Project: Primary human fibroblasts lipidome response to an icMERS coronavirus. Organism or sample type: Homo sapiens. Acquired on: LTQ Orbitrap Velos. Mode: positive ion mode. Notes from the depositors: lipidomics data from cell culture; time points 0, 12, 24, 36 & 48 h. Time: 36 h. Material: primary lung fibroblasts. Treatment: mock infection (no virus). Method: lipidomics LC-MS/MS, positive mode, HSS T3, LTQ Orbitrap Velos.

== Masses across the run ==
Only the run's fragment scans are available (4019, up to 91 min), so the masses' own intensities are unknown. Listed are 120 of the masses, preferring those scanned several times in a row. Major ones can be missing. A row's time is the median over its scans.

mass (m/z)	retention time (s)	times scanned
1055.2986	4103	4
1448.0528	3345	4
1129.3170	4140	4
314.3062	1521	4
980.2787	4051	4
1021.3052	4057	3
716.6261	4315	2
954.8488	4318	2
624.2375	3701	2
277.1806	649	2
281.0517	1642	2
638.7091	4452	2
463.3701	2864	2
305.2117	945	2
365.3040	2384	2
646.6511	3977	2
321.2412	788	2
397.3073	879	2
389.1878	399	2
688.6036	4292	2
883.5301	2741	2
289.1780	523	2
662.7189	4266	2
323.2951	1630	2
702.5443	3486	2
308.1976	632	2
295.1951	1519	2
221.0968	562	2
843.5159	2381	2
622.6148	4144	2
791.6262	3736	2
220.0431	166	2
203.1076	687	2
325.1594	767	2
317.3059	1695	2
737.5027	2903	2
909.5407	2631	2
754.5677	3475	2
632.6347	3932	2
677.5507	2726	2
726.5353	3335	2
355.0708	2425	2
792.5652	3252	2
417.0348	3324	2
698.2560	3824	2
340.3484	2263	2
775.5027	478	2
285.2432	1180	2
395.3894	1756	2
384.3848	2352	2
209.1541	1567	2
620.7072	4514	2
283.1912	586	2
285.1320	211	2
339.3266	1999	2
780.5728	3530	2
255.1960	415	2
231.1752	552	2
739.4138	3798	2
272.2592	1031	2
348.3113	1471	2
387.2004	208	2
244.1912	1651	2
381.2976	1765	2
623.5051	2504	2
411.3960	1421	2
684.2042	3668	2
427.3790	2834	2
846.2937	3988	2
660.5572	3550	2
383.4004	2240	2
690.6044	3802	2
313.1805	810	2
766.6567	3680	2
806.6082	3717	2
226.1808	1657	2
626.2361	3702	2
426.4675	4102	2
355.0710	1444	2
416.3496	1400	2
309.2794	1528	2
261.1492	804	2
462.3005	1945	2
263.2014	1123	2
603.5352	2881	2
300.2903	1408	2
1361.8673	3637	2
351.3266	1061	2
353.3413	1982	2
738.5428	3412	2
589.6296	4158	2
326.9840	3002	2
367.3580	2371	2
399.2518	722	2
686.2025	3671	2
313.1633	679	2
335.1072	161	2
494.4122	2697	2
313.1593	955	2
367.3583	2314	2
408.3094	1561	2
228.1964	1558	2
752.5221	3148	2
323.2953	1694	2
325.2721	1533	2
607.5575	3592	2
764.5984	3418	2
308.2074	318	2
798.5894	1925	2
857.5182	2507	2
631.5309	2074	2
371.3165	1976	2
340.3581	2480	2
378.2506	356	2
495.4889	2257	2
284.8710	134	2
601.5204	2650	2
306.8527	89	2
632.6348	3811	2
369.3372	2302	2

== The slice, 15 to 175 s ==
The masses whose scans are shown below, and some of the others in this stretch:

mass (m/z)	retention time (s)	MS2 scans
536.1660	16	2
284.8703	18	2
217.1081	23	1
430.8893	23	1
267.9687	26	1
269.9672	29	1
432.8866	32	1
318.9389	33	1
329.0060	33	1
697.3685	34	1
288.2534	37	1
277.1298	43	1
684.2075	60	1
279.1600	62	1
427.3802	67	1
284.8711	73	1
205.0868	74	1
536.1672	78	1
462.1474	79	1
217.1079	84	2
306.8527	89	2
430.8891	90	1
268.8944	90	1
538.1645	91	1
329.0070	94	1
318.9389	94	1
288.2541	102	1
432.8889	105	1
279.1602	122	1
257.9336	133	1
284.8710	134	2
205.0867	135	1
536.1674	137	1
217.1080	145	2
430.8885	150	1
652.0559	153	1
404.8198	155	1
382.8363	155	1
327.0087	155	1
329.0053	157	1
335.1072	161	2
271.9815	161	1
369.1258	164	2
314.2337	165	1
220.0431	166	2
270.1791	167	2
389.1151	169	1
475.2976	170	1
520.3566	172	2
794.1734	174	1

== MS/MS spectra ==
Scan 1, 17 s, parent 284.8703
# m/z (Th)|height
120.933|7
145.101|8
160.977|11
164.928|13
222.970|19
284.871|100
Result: Likely inorganic or metal-containing ion. A better scan would help confirm this.

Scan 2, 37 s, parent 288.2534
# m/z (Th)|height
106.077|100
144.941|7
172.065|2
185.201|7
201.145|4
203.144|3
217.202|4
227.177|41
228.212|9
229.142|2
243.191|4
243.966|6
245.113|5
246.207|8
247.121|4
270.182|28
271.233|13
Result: The ion is C16H34NO3+. A better scan would help confirm this.

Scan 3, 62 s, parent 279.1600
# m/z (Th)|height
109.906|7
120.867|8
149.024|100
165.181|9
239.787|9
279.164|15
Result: C16H23O4+; most likely C16H22O4 as [M+H]+. No structure assigned.
Annotated peaks: 149.024 C8H5O3+

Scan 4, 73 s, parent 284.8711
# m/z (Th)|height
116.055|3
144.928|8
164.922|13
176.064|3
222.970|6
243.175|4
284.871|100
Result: Likely inorganic or metal-containing ion.

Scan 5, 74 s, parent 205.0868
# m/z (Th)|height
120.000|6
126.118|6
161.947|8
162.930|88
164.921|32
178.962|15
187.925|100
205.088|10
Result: Likely inorganic or metal-containing ion.

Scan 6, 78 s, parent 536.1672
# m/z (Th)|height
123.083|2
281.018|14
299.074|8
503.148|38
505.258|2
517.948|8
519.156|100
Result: Likely siloxane background ion. A better scan would help confirm this.

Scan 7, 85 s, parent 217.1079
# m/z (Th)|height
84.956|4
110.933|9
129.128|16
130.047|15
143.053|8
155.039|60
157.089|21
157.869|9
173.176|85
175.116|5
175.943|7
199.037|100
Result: Low-mass fragments fit 129.128 C8H17O+.

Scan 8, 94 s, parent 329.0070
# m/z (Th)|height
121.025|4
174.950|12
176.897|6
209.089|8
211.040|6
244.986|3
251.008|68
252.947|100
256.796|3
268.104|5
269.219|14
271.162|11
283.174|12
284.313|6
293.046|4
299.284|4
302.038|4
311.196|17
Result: Likely inorganic or metal-containing ion. A better scan would help confirm this.

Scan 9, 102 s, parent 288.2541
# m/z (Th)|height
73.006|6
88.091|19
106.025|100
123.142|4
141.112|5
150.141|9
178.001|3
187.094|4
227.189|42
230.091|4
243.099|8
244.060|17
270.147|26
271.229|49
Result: Best ion formula, uncertain: C16H34NO3+. Some main peaks are unassigned, so the spectrum may be mixed.

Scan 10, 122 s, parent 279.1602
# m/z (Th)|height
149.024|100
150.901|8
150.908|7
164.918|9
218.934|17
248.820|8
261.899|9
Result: C16H23O4+; most likely C16H22O4 as [M+H]+. No structure assigned. Likely class: Benzene and substituted derivatives.
Annotated peaks: 149.024 C8H5O3+
Possible structures for C16H22O4 [M+H]+ (probability): Dibutyl phthalate, CCCCOC(=O)c1ccccc1C(=O)OCCCC, p=0.21; Octyl hydrogen phthalate, CCCCCCCCOC(=O)c1ccccc1C(=O)O, p=0.04; Diisobutyl phthalate, CC(C)COC(=O)c1ccccc1C(=O)OCC(C)C, p=0.04; not listed, p=0.71

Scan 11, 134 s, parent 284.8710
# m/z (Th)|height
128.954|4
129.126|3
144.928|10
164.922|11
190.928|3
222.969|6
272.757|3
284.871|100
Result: Likely inorganic or metal-containing ion.

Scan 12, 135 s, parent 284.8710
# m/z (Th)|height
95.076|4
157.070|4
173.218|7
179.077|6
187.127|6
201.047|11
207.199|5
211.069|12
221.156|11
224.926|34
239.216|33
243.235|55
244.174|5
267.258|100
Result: Likely inorganic or metal-containing ion. A better scan would help confirm this.

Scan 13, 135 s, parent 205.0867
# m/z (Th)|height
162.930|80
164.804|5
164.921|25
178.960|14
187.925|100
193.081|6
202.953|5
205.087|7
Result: Likely inorganic or metal-containing ion.

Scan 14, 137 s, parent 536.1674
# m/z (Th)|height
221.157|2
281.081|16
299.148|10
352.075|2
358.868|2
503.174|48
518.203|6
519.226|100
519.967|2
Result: Likely siloxane background ion. A better scan would help confirm this.

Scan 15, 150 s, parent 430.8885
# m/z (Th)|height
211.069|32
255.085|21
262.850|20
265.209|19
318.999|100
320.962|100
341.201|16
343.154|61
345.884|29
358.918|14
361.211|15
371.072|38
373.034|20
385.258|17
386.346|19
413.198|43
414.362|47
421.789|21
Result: Likely inorganic or metal-containing ion. A better scan would help confirm this.

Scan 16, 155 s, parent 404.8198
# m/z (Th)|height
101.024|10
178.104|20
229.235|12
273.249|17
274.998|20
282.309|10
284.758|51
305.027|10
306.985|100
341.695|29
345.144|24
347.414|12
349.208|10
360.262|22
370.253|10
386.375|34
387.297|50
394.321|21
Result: Likely inorganic or metal-containing ion. A better scan would help confirm this.

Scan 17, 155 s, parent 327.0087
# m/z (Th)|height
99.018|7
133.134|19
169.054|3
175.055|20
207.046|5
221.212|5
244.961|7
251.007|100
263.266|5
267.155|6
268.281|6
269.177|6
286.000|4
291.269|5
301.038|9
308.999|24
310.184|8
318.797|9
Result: Best ion formula, uncertain: C9H19Cl3O4P+. A better scan would help confirm this. Some main peaks are unassigned, so the spectrum may be mixed.

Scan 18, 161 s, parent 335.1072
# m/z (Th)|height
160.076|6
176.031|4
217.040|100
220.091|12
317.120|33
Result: Likely Penicillin G, CC1(C)SC2C(NC(=O)Cc3ccccc3)C(=O)N2C1C(=O)O or a close isomer (C16H18N2O4S, [M+H]+). A better scan would help confirm this.
Annotated peaks: 160.076 C10H10NO+

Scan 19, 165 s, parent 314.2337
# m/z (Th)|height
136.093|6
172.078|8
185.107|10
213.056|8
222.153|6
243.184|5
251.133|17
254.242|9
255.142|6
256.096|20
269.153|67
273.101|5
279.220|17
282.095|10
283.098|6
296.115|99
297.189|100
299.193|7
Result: Best ion formula, uncertain: C17H32NO4+. A better scan would help confirm this. Some main peaks are unassigned, so the spectrum may be mixed.

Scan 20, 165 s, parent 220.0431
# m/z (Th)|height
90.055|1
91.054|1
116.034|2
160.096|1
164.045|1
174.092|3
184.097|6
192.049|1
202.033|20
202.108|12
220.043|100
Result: Best ion formula, uncertain: C11H10NO2S+. A better scan would help confirm this.

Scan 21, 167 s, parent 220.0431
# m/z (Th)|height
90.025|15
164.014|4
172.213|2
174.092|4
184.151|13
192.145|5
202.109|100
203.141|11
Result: Best ion formula, uncertain: C11H10NO2S+. A better scan would help confirm this. Some main peaks are unassigned, so the spectrum may be mixed.

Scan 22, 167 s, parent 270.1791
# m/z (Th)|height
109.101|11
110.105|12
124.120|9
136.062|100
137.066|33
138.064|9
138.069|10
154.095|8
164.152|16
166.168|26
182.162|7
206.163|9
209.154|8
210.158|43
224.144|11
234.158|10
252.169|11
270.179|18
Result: Mass differences fit H2O to 252.169, C2H4O2 to 210.158.

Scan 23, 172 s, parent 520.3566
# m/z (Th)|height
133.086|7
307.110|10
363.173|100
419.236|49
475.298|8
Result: C30H51NO4P+; most likely C30H47O4P as [M+NH4]+. No structure assigned.
Annotated peaks: 475.298 C28H44O4P+ (loss of C2H7N); 419.236 C24H36O4P+; 363.173 C20H28O4P+; 307.110 C16H20O4P+
Possible structures for C30H47O4P [M+NH4]+ (probability): bis(2,4-ditert-butylphenyl) ethyl phosphate, CCOP(=O)(Oc1ccc(C(C)(C)C)cc1C(C)(C)C)Oc1ccc(C(C)(C)C)cc1C(C)(C)C, p=0.37; not listed, p=0.63

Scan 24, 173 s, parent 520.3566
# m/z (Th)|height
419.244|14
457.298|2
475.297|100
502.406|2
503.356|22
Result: Tentatively bis(2,4-ditert-butylphenyl) ethyl phosphate, CCOP(=O)(Oc1ccc(C(C)(C)C)cc1C(C)(C)C)Oc1ccc(C(C)(C)C)cc1C(C)(C)C (C30H47O4P, [M+NH4]+). A better scan would help confirm this.
Annotated peaks: 475.297 C28H44O4P+ (loss of C2H7N)
Possible structures for C30H47O4P [M+NH4]+ (probability): bis(2,4-ditert-butylphenyl) ethyl phosphate, CCOP(=O)(Oc1ccc(C(C)(C)C)cc1C(C)(C)C)Oc1ccc(C(C)(C)C)cc1C(C)(C)C, p=0.58; not listed, p=0.42

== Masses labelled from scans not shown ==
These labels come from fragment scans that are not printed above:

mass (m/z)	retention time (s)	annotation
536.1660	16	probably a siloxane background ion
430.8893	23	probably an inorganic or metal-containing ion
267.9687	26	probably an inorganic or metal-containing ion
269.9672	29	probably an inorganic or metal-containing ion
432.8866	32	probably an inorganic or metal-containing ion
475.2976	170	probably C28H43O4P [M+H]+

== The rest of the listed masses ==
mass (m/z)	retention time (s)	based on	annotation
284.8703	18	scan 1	probably an inorganic or metal-containing ion
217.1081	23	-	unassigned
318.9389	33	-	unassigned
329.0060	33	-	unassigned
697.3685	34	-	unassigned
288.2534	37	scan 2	probably C16H34NO3+
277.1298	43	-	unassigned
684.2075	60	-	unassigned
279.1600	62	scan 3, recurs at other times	probably C16H22O4 [M+H]+ (perhaps background, or a peak's tail)
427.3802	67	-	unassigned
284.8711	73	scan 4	probably an inorganic or metal-containing ion
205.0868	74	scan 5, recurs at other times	probably an inorganic or metal-containing ion (perhaps background, or a peak's tail)
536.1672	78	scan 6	probably a siloxane background ion
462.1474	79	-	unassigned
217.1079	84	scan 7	unassigned
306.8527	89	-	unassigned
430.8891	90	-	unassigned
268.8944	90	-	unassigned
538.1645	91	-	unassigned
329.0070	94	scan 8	probably an inorganic or metal-containing ion
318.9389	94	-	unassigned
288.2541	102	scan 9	tentatively C16H34NO3+ (the spectrum may be mixed)
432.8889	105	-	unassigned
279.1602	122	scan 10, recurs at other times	probably C16H22O4 [M+H]+ (perhaps background, or a peak's tail)
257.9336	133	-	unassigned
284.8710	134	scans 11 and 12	probably an inorganic or metal-containing ion
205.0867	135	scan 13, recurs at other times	probably an inorganic or metal-containing ion (perhaps background, or a peak's tail)
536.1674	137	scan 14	probably a siloxane background ion
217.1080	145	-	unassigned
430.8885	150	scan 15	probably an inorganic or metal-containing ion
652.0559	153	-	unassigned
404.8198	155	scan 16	probably an inorganic or metal-containing ion
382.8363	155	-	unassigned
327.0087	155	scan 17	tentatively C9H19Cl3O4P+ (the spectrum may be mixed)
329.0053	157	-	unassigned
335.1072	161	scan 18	likely Penicillin G or an isomer, C16H18N2O4S [M+H]+
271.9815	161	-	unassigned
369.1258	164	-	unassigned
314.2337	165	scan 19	tentatively C17H32NO4+ (the spectrum may be mixed)
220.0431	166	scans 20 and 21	tentatively C11H10NO2S+
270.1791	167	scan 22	unassigned
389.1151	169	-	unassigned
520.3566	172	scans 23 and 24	tentatively bis(2,4-ditert-butylphenyl) ethyl phosphate, C30H47O4P [M+NH4]+, usually a lab contaminant
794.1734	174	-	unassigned